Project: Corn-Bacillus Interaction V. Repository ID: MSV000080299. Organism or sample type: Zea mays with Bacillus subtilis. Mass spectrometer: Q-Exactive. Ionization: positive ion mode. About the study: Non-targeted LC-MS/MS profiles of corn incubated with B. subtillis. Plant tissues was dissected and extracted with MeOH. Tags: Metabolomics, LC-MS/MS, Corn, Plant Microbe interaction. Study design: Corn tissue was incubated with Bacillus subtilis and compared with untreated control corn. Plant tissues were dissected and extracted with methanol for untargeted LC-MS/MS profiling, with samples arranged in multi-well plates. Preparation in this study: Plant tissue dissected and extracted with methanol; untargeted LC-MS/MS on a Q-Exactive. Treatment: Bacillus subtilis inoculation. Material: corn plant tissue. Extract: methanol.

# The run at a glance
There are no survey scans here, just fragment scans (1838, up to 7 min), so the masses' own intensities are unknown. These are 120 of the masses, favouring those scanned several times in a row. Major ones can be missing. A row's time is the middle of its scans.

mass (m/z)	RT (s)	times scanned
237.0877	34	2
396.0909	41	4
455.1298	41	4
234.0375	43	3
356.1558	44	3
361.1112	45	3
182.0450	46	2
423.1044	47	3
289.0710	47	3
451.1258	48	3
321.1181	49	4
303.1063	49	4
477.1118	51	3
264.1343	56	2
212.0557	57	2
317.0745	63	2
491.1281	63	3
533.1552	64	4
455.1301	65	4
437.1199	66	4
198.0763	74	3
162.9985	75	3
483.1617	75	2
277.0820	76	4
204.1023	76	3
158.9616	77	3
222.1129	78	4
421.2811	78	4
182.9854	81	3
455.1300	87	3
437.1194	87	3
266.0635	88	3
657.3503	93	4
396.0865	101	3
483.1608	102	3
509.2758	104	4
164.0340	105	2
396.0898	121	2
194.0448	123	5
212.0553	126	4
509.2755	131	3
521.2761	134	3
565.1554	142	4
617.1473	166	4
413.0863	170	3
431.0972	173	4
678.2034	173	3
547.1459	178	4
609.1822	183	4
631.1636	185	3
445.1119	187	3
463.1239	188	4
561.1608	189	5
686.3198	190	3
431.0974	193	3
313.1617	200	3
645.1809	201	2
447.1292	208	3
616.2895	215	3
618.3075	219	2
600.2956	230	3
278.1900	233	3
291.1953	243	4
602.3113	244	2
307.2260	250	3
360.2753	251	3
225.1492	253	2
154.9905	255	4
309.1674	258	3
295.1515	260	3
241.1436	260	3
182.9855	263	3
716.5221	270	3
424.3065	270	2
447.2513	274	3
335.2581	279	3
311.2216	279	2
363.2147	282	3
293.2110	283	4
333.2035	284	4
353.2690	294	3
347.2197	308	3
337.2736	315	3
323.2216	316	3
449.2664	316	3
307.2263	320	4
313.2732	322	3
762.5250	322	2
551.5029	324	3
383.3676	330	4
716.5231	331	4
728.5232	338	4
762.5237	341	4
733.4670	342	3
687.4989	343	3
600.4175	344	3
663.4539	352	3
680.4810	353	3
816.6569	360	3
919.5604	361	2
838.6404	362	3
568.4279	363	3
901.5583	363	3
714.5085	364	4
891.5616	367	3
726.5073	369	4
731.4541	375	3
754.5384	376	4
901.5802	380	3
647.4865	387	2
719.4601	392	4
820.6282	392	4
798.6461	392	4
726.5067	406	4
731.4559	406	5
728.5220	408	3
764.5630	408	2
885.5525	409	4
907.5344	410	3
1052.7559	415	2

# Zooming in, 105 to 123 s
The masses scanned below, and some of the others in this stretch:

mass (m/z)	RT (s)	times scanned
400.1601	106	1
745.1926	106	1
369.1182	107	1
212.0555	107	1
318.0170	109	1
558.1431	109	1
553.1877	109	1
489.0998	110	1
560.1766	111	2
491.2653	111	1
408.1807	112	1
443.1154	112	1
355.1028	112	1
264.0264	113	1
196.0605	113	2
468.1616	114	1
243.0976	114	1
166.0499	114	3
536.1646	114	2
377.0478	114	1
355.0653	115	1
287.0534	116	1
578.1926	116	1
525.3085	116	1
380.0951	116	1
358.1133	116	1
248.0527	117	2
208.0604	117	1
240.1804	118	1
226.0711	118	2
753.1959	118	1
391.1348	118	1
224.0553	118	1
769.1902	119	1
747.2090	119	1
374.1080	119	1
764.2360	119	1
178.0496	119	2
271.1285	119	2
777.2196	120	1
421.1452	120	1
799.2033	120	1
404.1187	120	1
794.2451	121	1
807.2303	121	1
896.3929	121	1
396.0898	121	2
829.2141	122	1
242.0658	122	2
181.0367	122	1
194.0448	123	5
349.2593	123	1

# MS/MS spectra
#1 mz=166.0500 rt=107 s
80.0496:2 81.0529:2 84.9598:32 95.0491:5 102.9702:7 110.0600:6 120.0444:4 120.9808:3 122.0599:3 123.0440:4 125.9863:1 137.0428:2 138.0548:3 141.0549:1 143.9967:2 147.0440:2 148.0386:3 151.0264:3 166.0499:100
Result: Ion formula C8H8NO3+; adduct and structure open. Possibly formed in the source.

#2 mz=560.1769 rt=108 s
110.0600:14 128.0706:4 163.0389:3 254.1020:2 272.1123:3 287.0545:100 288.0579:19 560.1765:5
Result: Fragments with one fitting formula: 110.0600 C6H8NO+. Tentative formulas, best first: C27H30NO12+, score 0.86.

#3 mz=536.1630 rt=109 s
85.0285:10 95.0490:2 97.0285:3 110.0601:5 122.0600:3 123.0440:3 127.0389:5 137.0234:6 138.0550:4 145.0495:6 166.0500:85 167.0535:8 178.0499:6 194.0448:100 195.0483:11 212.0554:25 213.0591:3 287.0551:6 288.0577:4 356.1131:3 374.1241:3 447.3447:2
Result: Likely formula C21H29NO15 ([M+H]+, ion C21H30NO15+). Likely class: Benzoxazines.
Ranked candidates for C21H29NO15 [M+H]+: 0.14 DIBOA dihexose, COc1ccc2c(c1)OC(OC1OC(CO)C(O)C(OC3OC(CO)C(O)C(O)C3O)C1O)C(=O)N2O; 0.04 COc1ccc2c(c1)OC(OC1OC(CO)C(OC3OC(CO)C(O)C(O)C3O)C(O)C1O)C(=O)N2O (in silico); 0.82 something else
Fragment ions: 85.0285 = C4H5O2+; 110.0601 = C6H8NO+; 127.0389 = C6H7O3+; 137.0234 = C7H5O3+; 138.0550 = C7H8NO2+; 145.0495 = C6H9O4+; 166.0500 = C8H8NO3+; 178.0499 = C9H8NO3+; 194.0448 = C9H8NO4+; 212.0554 = C9H10NO5+; 287.0551 = C15H11O6+

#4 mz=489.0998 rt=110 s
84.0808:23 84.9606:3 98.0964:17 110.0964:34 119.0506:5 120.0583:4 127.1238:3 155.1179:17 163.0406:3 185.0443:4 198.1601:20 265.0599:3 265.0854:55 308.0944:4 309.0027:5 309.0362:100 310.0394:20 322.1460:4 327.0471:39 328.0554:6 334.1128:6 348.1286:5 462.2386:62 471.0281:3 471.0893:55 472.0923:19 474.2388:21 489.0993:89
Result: Neutral losses: H2O to 471.0893, C6H10O5 to 327.0471, C6H12O6 to 309.0362. Fragments with one fitting formula: 155.1179 C8H15N2O+, 110.0964 C7H12N+, 98.0964 C6H12N+, 84.0808 C5H10N+. Possible markers: 84.0808 (lysine or pipecolate immonium).

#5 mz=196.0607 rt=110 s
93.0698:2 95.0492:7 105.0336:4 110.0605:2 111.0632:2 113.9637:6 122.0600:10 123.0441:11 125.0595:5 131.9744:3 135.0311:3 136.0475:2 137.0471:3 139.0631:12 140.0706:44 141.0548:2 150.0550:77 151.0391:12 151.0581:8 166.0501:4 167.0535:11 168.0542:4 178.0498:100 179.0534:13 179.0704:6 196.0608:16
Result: Ion formula C9H10NO4+; adduct and structure open.
Fragment ions: 95.0492 = C6H7O+; 105.0336 = C7H5O+ (C2H5NO3 lost); 122.0600 = C7H8NO+ (C2H2O3 lost); 123.0441 = C7H7O2+ (C2H3NO2 lost); 125.0595 = C7H9O2+ (C2HNO2 lost); 139.0631 = C7H9NO2+•; 140.0706 = C7H10NO2+ (C2O2 lost); 150.0550 = C8H8NO2+ (CH2O2 lost); 151.0391 = C8H7O3+ (CH3NO lost); 178.0498 = C9H8NO3+ (H2O lost); 196.0608 = C9H10NO4+ (precursor)

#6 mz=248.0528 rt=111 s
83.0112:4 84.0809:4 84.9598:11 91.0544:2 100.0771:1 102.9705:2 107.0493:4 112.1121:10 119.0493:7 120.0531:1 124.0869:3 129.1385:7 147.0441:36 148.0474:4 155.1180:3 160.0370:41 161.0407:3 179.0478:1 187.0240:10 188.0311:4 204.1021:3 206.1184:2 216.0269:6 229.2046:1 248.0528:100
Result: Ion formula probably C10H11NNaO5+.
Fragment ions: 83.0112 = C2H4NaO2+; 91.0544 = C7H7+; 107.0493 = C7H7O+; 119.0493 = C8H7O+; 147.0441 = C9H7O2+; 160.0370 = C7H7NNaO2+ (C3H4O3 lost); 187.0240 = C8H6NNaO3+•; 188.0311 = C8H7NNaO3+ (C2H4O2 lost); 216.0269 = C9H7NNaO4+ (CH4O lost); 248.0528 = C10H11NNaO5+ (precursor)

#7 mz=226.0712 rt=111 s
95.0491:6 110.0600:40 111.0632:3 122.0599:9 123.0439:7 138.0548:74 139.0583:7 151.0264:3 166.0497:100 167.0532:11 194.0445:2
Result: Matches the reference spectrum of HDMBOA. Formula C10H11NO5, ion [M+H]+, structure COc1ccc2c(c1)OC(O)C(=O)N2OC. Compound class: Organoheterocyclic compounds > Benzoxazines.
Fragment ions: 110.0600 = C6H8NO+; 122.0599 = C7H8NO+; 138.0548 = C7H8NO2+ (C3H4O3 lost); 166.0497 = C8H8NO3+ (C2H4O2 lost)

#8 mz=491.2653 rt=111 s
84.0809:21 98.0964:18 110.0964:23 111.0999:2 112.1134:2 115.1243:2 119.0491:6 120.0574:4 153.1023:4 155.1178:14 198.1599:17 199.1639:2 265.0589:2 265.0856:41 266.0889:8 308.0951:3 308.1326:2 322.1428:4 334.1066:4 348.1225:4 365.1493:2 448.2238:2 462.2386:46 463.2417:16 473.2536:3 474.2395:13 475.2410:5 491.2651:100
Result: Likely formula C28H34N4O4 ([M+H]+, ion C28H35N4O4+).
Fragment ions: 84.0809 = C5H10N+; 98.0964 = C6H12N+; 110.0964 = C7H12N+; 119.0491 = C8H7O+; 153.1023 = C8H13N2O+; 155.1178 = C8H15N2O+; 198.1599 = C10H20N3O+; 265.0856 = C17H13O3+; 334.1066 = C20H16NO4+; 348.1225 = C21H18NO4+; 365.1493 = C21H21N2O4+; 448.2238 = C26H30N3O4+ (C2H5N lost); 462.2386 = C27H32N3O4+ (CH3N lost); 473.2536 = C28H33N4O3+ (H2O lost); 474.2395 = C28H32N3O4+ (NH3 lost); 491.2651 = C28H35N4O4+ (precursor)

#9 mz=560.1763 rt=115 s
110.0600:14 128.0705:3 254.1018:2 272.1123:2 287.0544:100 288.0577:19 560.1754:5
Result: Level 4: C27H30NO12+.
Fragment ions: 287.0544 = C15H11O6+; 560.1754 = C27H30NO12+ (precursor)

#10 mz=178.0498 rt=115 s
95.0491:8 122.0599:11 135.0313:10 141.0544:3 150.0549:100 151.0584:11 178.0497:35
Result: Ion formula C9H8NO3+; adduct and structure open.
Fragment ions: 95.0491 = C6H7O+ (C3HNO2 lost); 122.0599 = C7H8NO+ (C2O2 lost); 150.0549 = C8H8NO2+ (CO lost); 178.0497 = C9H8NO3+ (precursor)

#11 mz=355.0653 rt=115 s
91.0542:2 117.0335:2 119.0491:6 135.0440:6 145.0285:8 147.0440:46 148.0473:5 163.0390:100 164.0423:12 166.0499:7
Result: Tentatively O=C(O)CC(O)(C(=O)O)C(OC(=O)C=Cc1ccc(O)cc1)C(=O)O (C15H14O10, [M+H]+). This ion alone may not settle the call.
Fragment ions: 119.0491 = C8H7O+; 135.0440 = C8H7O2+; 145.0285 = C9H5O2+; 147.0440 = C9H7O2+; 163.0390 = C9H7O3+

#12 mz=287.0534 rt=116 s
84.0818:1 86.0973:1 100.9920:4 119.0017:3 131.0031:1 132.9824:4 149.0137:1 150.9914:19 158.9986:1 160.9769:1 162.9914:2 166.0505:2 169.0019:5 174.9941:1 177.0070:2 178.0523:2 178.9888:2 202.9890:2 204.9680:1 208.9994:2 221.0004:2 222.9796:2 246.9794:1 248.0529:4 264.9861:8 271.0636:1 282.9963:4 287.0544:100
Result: Likely calcium adduct ion: CaC7H16N2O6Na+.

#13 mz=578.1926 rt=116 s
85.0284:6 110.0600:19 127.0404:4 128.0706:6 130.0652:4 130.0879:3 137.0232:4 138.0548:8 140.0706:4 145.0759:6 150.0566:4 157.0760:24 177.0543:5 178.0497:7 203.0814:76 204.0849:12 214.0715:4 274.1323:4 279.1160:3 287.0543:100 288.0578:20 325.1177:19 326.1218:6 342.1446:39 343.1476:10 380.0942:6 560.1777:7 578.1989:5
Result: Fragments with one fitting formula: 157.0760 C10H9N2+, 145.0759 C9H9N2+, 138.0548 C7H8NO2+, 128.0706 C6H10NO2+, 110.0600 C6H8NO+, 85.0284 C4H5O2+. Tentative formulas, best first: C33H28N3O7+, score 0.14.

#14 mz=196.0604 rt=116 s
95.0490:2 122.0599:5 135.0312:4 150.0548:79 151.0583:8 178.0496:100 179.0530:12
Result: Ion formula C9H10NO4+; adduct and structure open.
Fragment ions: 122.0599 = C7H8NO+ (C2H2O3 lost); 150.0548 = C8H8NO2+ (CH2O2 lost); 178.0496 = C9H8NO3+ (H2O lost)

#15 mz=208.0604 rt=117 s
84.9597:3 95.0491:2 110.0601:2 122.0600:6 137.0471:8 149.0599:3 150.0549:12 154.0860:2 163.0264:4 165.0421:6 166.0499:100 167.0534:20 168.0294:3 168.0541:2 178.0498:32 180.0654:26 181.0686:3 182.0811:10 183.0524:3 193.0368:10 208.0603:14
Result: Ion formula C10H10NO4+; adduct and structure open.
Fragment ions: 122.0600 = C7H8NO+ (C3H2O3 lost); 150.0549 = C8H8NO2+ (C2H2O2 lost); 166.0499 = C8H8NO3+ (C2H2O lost); 178.0498 = C9H8NO3+ (CH2O lost); 180.0654 = C9H10NO3+ (CO lost); 208.0603 = C10H10NO4+ (precursor)

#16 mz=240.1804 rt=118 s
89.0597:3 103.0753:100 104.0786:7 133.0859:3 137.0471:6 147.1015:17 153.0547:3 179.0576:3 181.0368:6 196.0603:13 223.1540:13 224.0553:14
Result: Tetraglyme, COCCOCCOCCOCCOC; C10H22O5, [M+NH4]+. No standard was run. Likely class: Organooxygen compounds.
Ranked candidates for C10H22O5 [M+NH4]+: 0.98 Tetraglyme, COCCOCCOCCOCCOC; 0.02 something else
Fragment ions: 103.0753 = C5H11O2+; 147.1015 = C7H15O3+; 223.1540 = C10H23O5+ (NH3 lost)

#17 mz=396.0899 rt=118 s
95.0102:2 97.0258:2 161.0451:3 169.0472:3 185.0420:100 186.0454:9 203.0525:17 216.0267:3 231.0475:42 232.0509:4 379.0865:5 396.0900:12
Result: [M+Na]+ of C15H19NO10; probably DIMBOA + O-Hex, COc1ccc2c(c1)OC(OC1OC(CO)C(O)C(O)C1O)C(=O)N2O or a near isomer.
Fragment ions: 185.0420 = C6H10NaO5+; 203.0525 = C6H12NaO6+; 231.0475 = C7H12NaO7+; 396.0900 = C15H19NNaO10+ (precursor)

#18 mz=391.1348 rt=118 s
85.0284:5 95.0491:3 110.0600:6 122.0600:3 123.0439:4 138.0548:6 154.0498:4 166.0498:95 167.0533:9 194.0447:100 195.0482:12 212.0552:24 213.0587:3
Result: Appears at about the same time as scan 17, and together they fit one molecule, C15H19NO10, as [M+Na]+ there and [M+NH4]+ here. [M+NH4]+ of C15H19NO10: DIMBOA + O-Hex, COc1ccc2c(c1)OC(OC1OC(CO)C(O)C(O)C1O)C(=O)N2O, or an isomer much like it. Likely class: Organooxygen compounds.
Fragment ions: 85.0284 = C4H5O2+; 110.0600 = C6H8NO+; 123.0439 = C7H7O2+; 138.0548 = C7H8NO2+; 154.0498 = C7H8NO3+; 166.0498 = C8H8NO3+; 194.0447 = C9H8NO4+; 212.0552 = C9H10NO5+

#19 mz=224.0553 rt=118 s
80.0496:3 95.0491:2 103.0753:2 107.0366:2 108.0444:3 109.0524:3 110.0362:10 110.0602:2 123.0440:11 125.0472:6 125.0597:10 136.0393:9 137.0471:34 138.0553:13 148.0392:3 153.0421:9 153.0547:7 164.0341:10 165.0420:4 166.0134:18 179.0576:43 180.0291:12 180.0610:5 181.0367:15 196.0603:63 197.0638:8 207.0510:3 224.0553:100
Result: Ion formula C10H10NO5+; adduct and structure open. Possibly formed in the source.
Fragment ions: 80.0496 = C5H6N+; 108.0444 = C6H6NO+; 110.0362 = C6H6O2+•; 123.0440 = C7H7O2+; 125.0597 = C7H9O2+ (C3HNO3 lost); 136.0393 = C7H6NO2+ (C3H4O3 lost); 137.0471 = C7H7NO2+•; 138.0553 = C7H8NO2+ (C3H2O3 lost); 148.0392 = C8H6NO2+ (C2H4O3 lost); 153.0421 = C7H7NO3+•; 153.0547 = C8H9O3+ (C2HNO2 lost); 164.0341 = C8H6NO3+ (C2H4O2 lost); 166.0134 = C7H4NO4+ (C3H6O lost); 179.0576 = C9H9NO3+•; 180.0291 = C8H6NO4+ (C2H4O lost); 181.0367 = C8H7NO4+•; 196.0603 = C9H10NO4+ (CO lost); 224.0553 = C10H10NO5+ (precursor)

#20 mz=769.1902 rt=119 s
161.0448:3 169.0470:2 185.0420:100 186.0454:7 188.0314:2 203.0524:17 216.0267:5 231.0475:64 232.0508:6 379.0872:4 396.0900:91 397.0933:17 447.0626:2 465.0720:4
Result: Elutes with scan 17, and together they fit one molecule, C15H19NO10, as [M+Na]+ there and [2M+Na]+ here. The ion is then C30H38N2NaO20+.
Fragment ions: 185.0420 = C6H10NaO5+; 203.0524 = C6H12NaO6+; 216.0267 = C9H7NNaO4+; 231.0475 = C7H12NaO7+; 396.0900 = C15H19NNaO10+; 465.0720 = C13H21O18+

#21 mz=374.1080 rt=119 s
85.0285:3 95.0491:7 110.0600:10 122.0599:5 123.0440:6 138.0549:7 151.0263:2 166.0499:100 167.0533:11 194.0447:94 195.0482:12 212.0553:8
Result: Comes out with scan 17, and the two masses fit one molecule, C15H19NO10, as [M+Na]+ there and [M+H]+ here. [M+H]+ of C15H19NO10. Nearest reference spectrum DIMBOA + O-Hex, COc1ccc2c(c1)OC(OC1OC(CO)C(O)C(O)C1O)C(=O)N2O; the fit is partial, so an isomer is as likely. Compound class: Organooxygen compounds.
Fragment ions: 85.0285 = C4H5O2+; 95.0491 = C6H7O+; 110.0600 = C6H8NO+; 122.0599 = C7H8NO+; 138.0549 = C7H8NO2+; 166.0499 = C8H8NO3+; 194.0447 = C9H8NO4+; 212.0553 = C9H10NO5+

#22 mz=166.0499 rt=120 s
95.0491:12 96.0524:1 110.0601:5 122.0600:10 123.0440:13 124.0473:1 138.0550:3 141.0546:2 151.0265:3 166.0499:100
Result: [M+H]+ of C8H7NO3. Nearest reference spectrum Coixol, COc1ccc2[nH]c(=O)oc2c1; the fit is partial, so an isomer is as likely. Compound class: Organoheterocyclic compounds > Benzoxazoles.
Fragment ions: 95.0491 = C6H7O+ (C2HNO2 lost); 110.0601 = C6H8NO+ (C2O2 lost); 122.0600 = C7H8NO+ (CO2 lost); 123.0440 = C7H7O2+ (HNCO lost); 138.0550 = C7H8NO2+ (CO lost); 151.0265 = C7H5NO3+•; 166.0499 = C8H8NO3+ (precursor)

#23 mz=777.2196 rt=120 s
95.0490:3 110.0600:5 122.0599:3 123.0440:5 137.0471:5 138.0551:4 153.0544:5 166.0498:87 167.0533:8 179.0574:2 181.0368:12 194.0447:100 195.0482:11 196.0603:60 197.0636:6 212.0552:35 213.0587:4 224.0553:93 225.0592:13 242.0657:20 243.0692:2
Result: Fragments with one fitting formula: 153.0544 C8H9O3+, 123.0440 C7H7O2+.

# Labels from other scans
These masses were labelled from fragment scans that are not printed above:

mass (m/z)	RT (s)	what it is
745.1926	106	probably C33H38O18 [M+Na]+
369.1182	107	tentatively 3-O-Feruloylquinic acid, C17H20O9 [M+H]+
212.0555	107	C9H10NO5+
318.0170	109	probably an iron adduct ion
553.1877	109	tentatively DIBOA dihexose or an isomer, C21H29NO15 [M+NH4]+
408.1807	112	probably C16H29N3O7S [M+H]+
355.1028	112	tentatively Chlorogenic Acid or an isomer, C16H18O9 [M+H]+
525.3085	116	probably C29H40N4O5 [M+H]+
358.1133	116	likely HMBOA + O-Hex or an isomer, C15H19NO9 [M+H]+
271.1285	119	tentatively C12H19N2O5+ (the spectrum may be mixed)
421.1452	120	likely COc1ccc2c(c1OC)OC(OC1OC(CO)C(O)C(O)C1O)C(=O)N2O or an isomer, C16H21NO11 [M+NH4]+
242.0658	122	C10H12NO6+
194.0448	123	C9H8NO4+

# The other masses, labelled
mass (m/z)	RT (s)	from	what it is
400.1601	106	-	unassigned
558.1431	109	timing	probably [M+Na]+ of the molecule that gives 553.1877 (tentatively DIBOA dihexose or an isomer)
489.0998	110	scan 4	unassigned
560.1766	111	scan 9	C27H30NO12+
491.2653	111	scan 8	probably C28H34N4O4 [M+H]+
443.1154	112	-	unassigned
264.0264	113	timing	probably [M+K]+ of the molecule that gives 226.0711 (putatively HDMBOA)
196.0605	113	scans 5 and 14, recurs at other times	C9H10NO4+ (perhaps background, or a peak's tail)
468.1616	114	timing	probably [2M+NH4]+ of the molecule that gives 226.0711 (putatively HDMBOA)
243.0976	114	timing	probably [M+NH4]+ of the molecule that gives 226.0711 (putatively HDMBOA)
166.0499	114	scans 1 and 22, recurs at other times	tentatively Coixol or an isomer, C8H7NO3 [M+H]+ (perhaps background, or a peak's tail)
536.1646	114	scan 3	probably C21H29NO15 [M+H]+
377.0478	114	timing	probably [M+Na]+ of the molecule that gives 355.0653 (C15H14O10)
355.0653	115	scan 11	tentatively O=C(O)CC(O)(C(=O)O)C(OC(=O)C=Cc1ccc(O)cc1)C(=O)O, C15H14O10 [M+H]+
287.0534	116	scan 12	probably a calcium adduct ion
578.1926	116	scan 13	unassigned
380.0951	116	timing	probably [M+Na]+ of the molecule that gives 358.1133 (likely HMBOA + O-Hex or an isomer)
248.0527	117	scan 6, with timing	probably [M+Na]+ of the molecule that gives 226.0711 (putatively HDMBOA)
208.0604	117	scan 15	C10H10NO4+
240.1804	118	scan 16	Tetraglyme, C10H22O5 [M+NH4]+, usually a lab contaminant
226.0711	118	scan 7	putatively HDMBOA, C10H11NO5 [M+H]+
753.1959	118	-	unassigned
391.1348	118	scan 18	DIMBOA + O-Hex or an isomer, C15H19NO10 [M+NH4]+
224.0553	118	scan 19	C10H10NO5+
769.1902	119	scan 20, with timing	probably [2M+Na]+ of the molecule that gives 391.1348 (DIMBOA + O-Hex or an isomer)
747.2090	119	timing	probably [2M+H]+ of the molecule that gives 391.1348 (DIMBOA + O-Hex or an isomer)
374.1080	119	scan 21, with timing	probably [M+H]+ of the molecule that gives 391.1348 (DIMBOA + O-Hex or an isomer)
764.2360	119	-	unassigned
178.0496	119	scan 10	C9H8NO3+
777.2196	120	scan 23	unassigned
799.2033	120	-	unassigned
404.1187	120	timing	probably [M+H]+ of the molecule that gives 421.1452 (C16H21NO11)
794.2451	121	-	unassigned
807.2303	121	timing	probably [2M+H]+ of the molecule that gives 421.1452 (C16H21NO11)
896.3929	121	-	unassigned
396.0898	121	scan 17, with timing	probably [M+Na]+ of the molecule that gives 391.1348 (DIMBOA + O-Hex or an isomer)
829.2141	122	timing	probably [2M+Na]+ of the molecule that gives 421.1452 (C16H21NO11)
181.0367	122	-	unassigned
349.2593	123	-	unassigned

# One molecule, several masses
- At 109 s, 2 masses probably come from one molecule, tentatively DIBOA dihexose or an isomer (C21H29NO15): 553.1877 [M+NH4]+ and 558.1431 [M+Na]+.
- At 115 s, 2 masses probably come from one molecule, tentatively O=C(O)CC(O)(C(=O)O)C(OC(=O)C=Cc1ccc(O)cc1)C(=O)O (C15H14O10): 355.0653 [M+H]+ and 377.0478 [M+Na]+.
- At 116 s, 2 masses probably come from one molecule, likely HMBOA + O-Hex or an isomer (C15H19NO9): 358.1133 [M+H]+ and 380.0951 [M+Na]+.
- At 118 s, 5 masses probably come from one molecule, putatively HDMBOA (C10H11NO5): 226.0711 [M+H]+, 248.0527 [M+Na]+, 243.0976 [M+NH4]+, 264.0264 [M+K]+ and 468.1616 [2M+NH4]+.
- At 118 s, 5 masses probably come from one molecule, DIMBOA + O-Hex or an isomer (C15H19NO10): 391.1348 [M+NH4]+, 374.1080 [M+H]+, 396.0898 [M+Na]+, 747.2090 [2M+H]+ and 769.1902 [2M+Na]+.
- At 120 s, 4 masses probably come from one molecule, likely COc1ccc2c(c1OC)OC(OC1OC(CO)C(O)C(O)C1O)C(=O)N2O or an isomer (C16H21NO11): 421.1452 [M+NH4]+, 404.1187 [M+H]+, 807.2303 [2M+H]+ and 829.2141 [2M+Na]+.